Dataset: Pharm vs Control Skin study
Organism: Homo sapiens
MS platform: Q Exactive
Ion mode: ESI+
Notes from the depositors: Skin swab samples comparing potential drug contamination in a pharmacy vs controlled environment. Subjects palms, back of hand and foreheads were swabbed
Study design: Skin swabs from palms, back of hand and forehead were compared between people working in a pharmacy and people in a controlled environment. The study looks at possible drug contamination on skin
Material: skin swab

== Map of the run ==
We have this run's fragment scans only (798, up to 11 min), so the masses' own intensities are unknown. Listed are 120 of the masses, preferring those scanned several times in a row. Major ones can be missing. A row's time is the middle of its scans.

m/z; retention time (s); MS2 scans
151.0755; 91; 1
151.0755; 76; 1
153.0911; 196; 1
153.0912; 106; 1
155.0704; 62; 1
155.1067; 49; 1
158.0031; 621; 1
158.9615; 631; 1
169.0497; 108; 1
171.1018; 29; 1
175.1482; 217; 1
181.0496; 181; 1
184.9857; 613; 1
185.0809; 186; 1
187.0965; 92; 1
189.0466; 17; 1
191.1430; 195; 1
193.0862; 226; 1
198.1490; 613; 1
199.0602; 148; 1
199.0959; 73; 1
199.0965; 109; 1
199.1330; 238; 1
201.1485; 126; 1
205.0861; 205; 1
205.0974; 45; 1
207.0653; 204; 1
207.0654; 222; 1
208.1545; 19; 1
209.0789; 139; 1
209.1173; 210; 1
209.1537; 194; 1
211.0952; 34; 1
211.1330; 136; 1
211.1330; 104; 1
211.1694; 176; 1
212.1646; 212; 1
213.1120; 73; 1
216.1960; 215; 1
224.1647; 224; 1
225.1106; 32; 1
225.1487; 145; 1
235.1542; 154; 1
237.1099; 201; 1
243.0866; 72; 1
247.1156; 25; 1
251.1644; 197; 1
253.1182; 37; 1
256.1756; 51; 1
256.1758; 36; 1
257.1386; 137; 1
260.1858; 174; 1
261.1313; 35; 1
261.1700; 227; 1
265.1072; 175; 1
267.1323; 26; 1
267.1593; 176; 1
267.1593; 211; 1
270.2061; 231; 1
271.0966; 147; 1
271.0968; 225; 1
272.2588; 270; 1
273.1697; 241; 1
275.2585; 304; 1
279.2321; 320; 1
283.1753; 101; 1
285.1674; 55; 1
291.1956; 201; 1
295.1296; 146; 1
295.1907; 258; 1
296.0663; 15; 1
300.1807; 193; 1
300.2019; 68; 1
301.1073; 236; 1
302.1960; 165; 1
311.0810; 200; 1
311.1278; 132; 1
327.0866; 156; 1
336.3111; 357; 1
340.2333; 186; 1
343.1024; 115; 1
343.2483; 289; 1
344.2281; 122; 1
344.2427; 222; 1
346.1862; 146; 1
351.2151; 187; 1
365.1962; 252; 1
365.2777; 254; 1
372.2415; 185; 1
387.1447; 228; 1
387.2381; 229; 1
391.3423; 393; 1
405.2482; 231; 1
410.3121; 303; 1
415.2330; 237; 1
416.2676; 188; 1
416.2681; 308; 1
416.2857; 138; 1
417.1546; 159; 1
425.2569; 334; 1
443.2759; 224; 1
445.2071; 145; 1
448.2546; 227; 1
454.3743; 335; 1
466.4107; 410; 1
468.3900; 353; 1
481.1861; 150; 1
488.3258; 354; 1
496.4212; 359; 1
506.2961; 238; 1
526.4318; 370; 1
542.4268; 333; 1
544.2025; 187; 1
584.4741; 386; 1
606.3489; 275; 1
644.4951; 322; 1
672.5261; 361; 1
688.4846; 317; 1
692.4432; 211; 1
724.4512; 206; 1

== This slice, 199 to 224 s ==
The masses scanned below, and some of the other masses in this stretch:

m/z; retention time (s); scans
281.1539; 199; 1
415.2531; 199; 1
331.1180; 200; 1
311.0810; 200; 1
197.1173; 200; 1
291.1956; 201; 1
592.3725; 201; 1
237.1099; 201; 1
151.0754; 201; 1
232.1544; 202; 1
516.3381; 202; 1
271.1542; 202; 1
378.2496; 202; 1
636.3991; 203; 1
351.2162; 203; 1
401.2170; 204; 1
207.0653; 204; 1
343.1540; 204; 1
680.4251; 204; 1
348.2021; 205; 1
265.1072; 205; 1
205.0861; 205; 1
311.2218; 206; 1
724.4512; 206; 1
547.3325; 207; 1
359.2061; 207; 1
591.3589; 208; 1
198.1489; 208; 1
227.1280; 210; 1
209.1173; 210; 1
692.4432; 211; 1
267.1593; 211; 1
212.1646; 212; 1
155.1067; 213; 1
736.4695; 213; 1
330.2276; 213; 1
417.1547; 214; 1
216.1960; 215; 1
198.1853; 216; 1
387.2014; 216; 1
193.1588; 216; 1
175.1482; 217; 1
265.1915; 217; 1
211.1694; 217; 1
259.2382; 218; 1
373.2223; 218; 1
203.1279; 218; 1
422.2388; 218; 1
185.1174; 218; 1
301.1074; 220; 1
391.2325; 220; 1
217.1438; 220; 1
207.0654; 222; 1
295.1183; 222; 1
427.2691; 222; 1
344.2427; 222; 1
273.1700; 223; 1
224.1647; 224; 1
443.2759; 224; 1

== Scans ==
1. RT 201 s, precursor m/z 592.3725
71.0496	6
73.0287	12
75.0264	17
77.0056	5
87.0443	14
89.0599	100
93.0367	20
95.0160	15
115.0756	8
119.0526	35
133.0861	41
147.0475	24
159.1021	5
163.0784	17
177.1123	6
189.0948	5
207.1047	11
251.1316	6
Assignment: Small ions: 133.0861 C6H13O3+, 115.0756 C6H11O2+, 89.0599 C4H9O2+, 87.0443 C4H7O2+, 73.0287 C3H5O2+. Often a marker: 133.0861 (polyethylene glycol unit), 89.0599 (polyethylene glycol unit); isomers are possible.

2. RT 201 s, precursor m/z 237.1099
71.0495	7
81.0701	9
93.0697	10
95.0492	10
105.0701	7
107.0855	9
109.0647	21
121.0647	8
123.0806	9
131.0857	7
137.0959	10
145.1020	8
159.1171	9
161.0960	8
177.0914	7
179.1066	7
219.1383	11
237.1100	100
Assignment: Likely formula C11H18O4 ([M+Na]+, ion C11H18NaO4+). This scan alone may not settle the call. Estimated probability 0.72.

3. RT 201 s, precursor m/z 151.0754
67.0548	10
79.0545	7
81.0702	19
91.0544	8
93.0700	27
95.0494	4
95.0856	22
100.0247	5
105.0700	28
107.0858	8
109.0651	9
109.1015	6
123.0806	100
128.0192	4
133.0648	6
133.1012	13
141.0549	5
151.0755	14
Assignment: Composition C9H11O2+; not identified further. Estimated probability 1.00.

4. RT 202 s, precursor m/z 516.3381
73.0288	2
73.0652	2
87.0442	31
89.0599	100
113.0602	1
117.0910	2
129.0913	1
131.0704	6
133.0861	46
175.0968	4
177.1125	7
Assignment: Fragment formulas: 133.0861 C6H13O3+, 89.0599 C4H9O2+, 87.0442 C4H7O2+. Best ion formula, uncertain: C23H50NO11+. Estimated probability 0.67.
Candidates for C23H46O11 [M+NH4]+, with the chance of each:
C=CCOCCOCCOCCOCCOCCOCCOCCOCCOCCOCCO 0.15
C=C(C)OCCOCCOCCOCCOCCOCCOCCOCCOCCOCCO (in silico) 0.07
something else 0.78

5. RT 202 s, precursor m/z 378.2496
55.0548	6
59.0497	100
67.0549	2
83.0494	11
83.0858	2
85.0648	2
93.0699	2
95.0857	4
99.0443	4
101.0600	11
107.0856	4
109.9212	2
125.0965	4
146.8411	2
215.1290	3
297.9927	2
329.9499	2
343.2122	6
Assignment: Likely formula C18H32O7 ([M+NH4]+, ion C18H36NO7+). Estimated probability 0.82.

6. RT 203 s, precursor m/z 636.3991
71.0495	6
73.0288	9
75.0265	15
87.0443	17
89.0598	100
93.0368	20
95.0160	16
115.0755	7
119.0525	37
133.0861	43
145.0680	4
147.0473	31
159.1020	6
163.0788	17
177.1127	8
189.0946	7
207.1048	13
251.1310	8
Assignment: Small ions: 133.0861 C6H13O3+, 115.0755 C6H11O2+, 89.0598 C4H9O2+, 87.0443 C4H7O2+, 73.0288 C3H5O2+. Often a marker: 133.0861 (polyethylene glycol unit), 89.0598 (polyethylene glycol unit); isomers are possible.

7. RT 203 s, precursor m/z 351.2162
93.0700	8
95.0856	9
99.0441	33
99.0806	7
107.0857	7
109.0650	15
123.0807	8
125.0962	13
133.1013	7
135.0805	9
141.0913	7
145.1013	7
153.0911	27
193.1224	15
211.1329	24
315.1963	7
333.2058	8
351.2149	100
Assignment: Mass differences fit H2O to 333.2058, 2 H2O to 315.1963. Small ions: 135.0805 C9H11O+, 125.0962 C8H13O+, 109.0650 C7H9O+, 99.0441 C5H7O2+, 95.0856 C7H11+. Formula candidates: C20H31O5+ 0.89.

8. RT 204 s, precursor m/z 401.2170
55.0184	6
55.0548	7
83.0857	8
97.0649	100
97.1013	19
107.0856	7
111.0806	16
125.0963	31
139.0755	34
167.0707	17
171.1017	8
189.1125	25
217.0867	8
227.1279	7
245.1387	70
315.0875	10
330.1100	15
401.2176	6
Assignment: Best ion formula, uncertain: C20H33O8+. The call may need more than this one scan. Estimated probability 0.51.

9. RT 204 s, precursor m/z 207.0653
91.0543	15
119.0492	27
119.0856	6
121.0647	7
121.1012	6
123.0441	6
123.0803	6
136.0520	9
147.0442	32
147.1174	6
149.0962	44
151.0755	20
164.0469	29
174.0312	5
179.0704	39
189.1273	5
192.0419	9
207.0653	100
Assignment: Mass differences fit CO to 179.0704, C2H4O2 to 147.0442, C3H2O3 to 121.0647. Composition C11H11O4+; not identified further. Estimated probability 1.00.

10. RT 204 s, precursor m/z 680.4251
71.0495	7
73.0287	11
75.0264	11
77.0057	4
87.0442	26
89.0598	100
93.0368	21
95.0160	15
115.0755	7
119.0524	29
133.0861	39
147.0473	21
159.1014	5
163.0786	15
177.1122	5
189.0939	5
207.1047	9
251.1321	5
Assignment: Small ions: 133.0861 C6H13O3+, 89.0598 C4H9O2+, 87.0442 C4H7O2+, 73.0287 C3H5O2+, 71.0495 C4H7O+. Often a marker: 133.0861 (polyethylene glycol unit), 89.0598 (polyethylene glycol unit); isomers are possible.

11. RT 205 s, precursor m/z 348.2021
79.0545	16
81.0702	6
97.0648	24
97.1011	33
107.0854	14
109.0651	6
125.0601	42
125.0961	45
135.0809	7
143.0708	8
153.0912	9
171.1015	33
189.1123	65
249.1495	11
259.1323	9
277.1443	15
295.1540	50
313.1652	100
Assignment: Mass differences fit H2O + NH3 to 313.1652. Best ion formula, uncertain: C16H30NO7+.

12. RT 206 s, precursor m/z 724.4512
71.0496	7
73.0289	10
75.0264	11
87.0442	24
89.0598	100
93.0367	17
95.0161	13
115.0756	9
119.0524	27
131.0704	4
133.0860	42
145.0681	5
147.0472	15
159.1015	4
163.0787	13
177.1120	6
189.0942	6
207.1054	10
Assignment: Small ions: 133.0860 C6H13O3+, 115.0756 C6H11O2+, 89.0598 C4H9O2+, 87.0442 C4H7O2+, 73.0289 C3H5O2+. Often a marker: 133.0860 (polyethylene glycol unit), 89.0598 (polyethylene glycol unit); isomers are possible.

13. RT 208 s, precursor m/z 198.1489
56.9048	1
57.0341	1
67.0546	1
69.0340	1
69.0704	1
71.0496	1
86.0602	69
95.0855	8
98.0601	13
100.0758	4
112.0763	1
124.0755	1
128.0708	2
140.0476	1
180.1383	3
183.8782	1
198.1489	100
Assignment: Composition C11H20NO2+; not identified further. Estimated probability 1.00. Likely class: Pyrrolidines.

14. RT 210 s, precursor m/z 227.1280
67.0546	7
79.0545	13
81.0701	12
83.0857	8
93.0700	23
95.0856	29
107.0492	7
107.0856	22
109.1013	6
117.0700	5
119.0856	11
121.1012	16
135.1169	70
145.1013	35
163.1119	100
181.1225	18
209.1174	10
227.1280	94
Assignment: Composition C12H19O4+; not identified further. Estimated probability 1.00.

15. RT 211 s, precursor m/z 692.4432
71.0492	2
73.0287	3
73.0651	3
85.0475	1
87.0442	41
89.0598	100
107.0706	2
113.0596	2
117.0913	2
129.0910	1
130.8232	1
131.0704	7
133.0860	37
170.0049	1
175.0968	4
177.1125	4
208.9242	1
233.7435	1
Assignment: Likely formula C31H62O15 ([M+NH4]+, ion C31H66NO15+). Estimated probability 0.98.
Candidates for C31H62O15 [M+NH4]+, with the chance of each:
C=CCOCCOCCOCCOCCOCCOCCOCCOCCOCCOCCOCCOCCOCCOCCO 0.26
CC(C)(C)OC(=O)CCOCCOCCOCCOCCOCCOCCOCCOCCOCCOCCOCCOCCO 0.20
COC(=O)CCOCCOCCOCCOCCOCCOCCOCCOCCOCCOCCOCCOCCOC(C)C 0.05
something else 0.49

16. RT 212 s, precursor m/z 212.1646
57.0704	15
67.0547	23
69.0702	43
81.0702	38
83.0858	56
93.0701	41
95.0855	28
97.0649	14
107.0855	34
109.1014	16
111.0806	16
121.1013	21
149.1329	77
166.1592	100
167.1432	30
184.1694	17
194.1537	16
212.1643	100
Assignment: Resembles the [M+H-H2O]+ spectrum of Dodecanedioic acid (O=C(O)CCCCCCCCCCC(=O)O, m/z 213.1485); the precursor differs by +HN -O. Ion formula C12H22NO2+. The link is tentative.

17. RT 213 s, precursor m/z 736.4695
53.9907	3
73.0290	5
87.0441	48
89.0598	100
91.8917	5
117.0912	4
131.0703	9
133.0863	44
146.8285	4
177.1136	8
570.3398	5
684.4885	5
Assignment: Likely formula C33H66O16 ([M+NH4]+, ion C33H70NO16+). Estimated probability 0.97.
Candidates for C33H66O16 [M+NH4]+, with the chance of each:
C=CCOCCOCCOCCOCCOCCOCCOCCOCCOCCOCCOCCOCCOCCOCCOCCO 0.28
CC(C)(C)OC(=O)CCOCCOCCOCCOCCOCCOCCOCCOCCOCCOCCOCCOCCOCCO 0.08
OCCOCCOCCOCCOCCOCCOCCOCCOCCOCCOCCOCCOCCOCCOC1CCCCO1 (in silico) 0.04
something else 0.60

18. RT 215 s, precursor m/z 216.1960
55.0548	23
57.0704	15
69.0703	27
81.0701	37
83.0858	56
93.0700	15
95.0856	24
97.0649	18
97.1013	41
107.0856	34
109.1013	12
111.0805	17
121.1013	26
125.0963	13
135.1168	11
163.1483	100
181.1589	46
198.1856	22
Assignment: Composition C12H26NO2+; not identified further. Estimated probability 1.00. Likely class: Fatty Acyls.

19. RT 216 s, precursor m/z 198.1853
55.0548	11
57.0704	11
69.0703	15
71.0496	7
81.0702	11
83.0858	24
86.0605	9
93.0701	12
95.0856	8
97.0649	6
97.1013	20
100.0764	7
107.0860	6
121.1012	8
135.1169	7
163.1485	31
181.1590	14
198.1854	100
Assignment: Composition C12H24NO+; not identified further. Estimated probability 1.00. Likely class: Fatty Acyls.

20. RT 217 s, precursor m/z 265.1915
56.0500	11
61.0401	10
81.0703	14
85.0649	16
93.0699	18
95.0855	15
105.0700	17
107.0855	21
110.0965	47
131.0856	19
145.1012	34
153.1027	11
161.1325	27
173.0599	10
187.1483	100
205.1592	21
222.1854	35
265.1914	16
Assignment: Best ion formula, uncertain: C15H25N2O2+. Another ion of the same compound would help confirm this. Estimated probability 0.70.

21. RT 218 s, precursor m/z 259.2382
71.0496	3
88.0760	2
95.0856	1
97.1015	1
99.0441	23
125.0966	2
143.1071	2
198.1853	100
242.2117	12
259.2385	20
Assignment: Likely formula C14H30N2O2 ([M+H]+, ion C14H31N2O2+). Estimated probability 0.98.
Candidates for C14H30N2O2 [M+H]+, with the chance of each:
N-[2-(2-hydroxyethylamino)ethyl]decanamide, CCCCCCCCCC(=O)NCCNCCO 0.15
something else 0.85

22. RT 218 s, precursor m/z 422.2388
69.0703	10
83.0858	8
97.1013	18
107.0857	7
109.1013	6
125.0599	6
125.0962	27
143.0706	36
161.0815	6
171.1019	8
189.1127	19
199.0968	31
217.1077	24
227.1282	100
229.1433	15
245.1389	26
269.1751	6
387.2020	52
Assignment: Assigned ions: 387.2020 C19H31O8+, 227.1282 C12H19O4+. Best ion formula, uncertain: C19H36NO9+.

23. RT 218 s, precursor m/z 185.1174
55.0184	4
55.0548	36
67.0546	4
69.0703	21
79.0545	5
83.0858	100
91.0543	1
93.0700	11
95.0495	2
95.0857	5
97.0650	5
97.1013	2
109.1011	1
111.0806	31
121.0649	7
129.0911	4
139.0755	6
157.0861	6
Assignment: Level 3: related to the [M+H-H2O]+ ion of Suberic acid, O=C(O)CCCCCCC(=O)O, with +C2H4 (+28.0313 Da). That gives C10H17O3+. Probably C2H4 more (chain two carbons longer, or two methyls); the site is not known. The link is tentative.

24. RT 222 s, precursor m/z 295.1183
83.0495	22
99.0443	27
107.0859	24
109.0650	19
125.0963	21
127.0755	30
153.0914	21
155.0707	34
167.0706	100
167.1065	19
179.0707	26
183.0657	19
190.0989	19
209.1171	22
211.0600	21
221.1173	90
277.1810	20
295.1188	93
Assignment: Mass differences fit C2H2O3 to 221.1173, C3H2O3 to 209.1171. Best ion formula, uncertain: C15H19O6+. Estimated probability 0.79.
Candidates for C15H18O6 [M+H]+, with the chance of each:
Tutin, C=C(C)C1C2OC(=O)C1C1(O)C3OC3C3(CO3)C1(C)C2O 0.11
Corianin, C=C(C)C1C2OC(=O)C1C1(O)C3OC3C3(O)COC2C31C 0.04
something else 0.85

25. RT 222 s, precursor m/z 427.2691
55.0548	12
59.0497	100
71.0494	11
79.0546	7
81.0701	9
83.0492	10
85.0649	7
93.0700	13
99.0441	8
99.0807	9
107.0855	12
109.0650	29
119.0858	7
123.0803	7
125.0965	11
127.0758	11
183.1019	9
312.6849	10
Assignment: Formula candidates: C23H39O7+ 0.75. Assuming C23H39O7+: assigned product ions: 109.0650 C7H9O+, 107.0855 C8H11+, 93.0700 C7H9+, 59.0497 C3H7O+.

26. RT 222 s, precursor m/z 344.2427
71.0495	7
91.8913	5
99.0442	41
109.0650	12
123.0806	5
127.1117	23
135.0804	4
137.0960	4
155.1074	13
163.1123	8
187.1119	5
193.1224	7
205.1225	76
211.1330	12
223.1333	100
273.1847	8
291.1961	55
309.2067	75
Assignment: Mass differences fit H2O + NH3 to 309.2067. Likely formula C18H30O5 ([M+NH4]+, ion C18H34NO5+). Estimated probability 0.91.

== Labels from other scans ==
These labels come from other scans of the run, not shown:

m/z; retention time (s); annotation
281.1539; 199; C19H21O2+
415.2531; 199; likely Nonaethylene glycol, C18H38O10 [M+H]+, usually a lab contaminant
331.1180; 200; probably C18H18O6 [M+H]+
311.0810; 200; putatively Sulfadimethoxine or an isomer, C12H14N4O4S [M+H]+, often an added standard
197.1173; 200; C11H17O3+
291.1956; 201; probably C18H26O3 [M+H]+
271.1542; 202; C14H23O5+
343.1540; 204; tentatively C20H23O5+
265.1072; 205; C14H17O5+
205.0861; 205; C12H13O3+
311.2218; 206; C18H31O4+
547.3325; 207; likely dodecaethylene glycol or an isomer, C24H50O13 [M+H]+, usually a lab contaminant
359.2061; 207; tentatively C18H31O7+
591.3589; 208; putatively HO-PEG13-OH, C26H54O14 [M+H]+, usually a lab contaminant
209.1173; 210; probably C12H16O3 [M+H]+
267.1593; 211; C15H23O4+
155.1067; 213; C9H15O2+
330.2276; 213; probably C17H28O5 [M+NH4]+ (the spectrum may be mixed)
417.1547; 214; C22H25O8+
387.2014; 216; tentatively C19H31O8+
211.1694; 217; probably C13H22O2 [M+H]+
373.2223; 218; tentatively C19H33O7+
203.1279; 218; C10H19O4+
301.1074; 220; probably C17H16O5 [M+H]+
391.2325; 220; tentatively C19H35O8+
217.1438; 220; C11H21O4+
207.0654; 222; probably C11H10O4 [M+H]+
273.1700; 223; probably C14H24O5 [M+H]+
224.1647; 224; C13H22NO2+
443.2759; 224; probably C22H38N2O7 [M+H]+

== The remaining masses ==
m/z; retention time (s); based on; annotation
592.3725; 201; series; probably a PEG-type polymer or detergent, one of a series 44.026 Da apart in neutral mass
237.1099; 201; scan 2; probably C11H18O4 [M+Na]+
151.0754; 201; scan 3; C9H11O2+
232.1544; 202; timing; probably [M+NH4]+ of the molecule that gives 237.1099 (C11H18O4)
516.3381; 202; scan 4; tentatively C23H50NO11+, in a PEG-type series, so probably a contaminant
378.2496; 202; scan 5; probably C18H32O7 [M+NH4]+
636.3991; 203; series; probably a PEG-type polymer or detergent, one of a series 44.026 Da apart in neutral mass
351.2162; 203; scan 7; unassigned
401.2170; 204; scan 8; tentatively C20H33O8+
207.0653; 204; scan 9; C11H11O4+
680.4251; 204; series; probably a PEG-type polymer or detergent, one of a series 44.026 Da apart in neutral mass
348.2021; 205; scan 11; tentatively C16H30NO7+
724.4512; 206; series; probably a PEG-type polymer or detergent, one of a series 44.026 Da apart in neutral mass
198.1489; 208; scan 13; C11H20NO2+
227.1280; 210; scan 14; C12H19O4+
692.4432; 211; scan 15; probably C31H62O15 [M+NH4]+
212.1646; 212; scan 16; C12H22NO2+
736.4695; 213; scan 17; probably C33H66O16 [M+NH4]+
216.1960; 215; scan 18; C12H26NO2+
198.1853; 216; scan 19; C12H24NO+
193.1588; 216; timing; probably [M+H-H2O]+ of the molecule that gives 211.1694 (C13H22O2)
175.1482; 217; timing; probably [M+H-2H2O]+ of the molecule that gives 211.1694 (C13H22O2)
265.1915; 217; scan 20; tentatively C15H25N2O2+
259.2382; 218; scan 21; probably C14H30N2O2 [M+H]+
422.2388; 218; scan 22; tentatively C19H36NO9+
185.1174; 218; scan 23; C10H17O3+
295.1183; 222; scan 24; tentatively C15H19O6+
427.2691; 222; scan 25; unassigned
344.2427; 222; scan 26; probably C18H30O5 [M+NH4]+

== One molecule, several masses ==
- At 201 s, 2 masses probably come from one molecule, C11H18O4: 237.1099 [M+Na]+ and 232.1544 [M+NH4]+.
- At 217 s, 3 masses probably come from one molecule, C13H22O2: 211.1694 [M+H]+, 193.1588 [M+H-H2O]+ and 175.1482 [M+H-2H2O]+.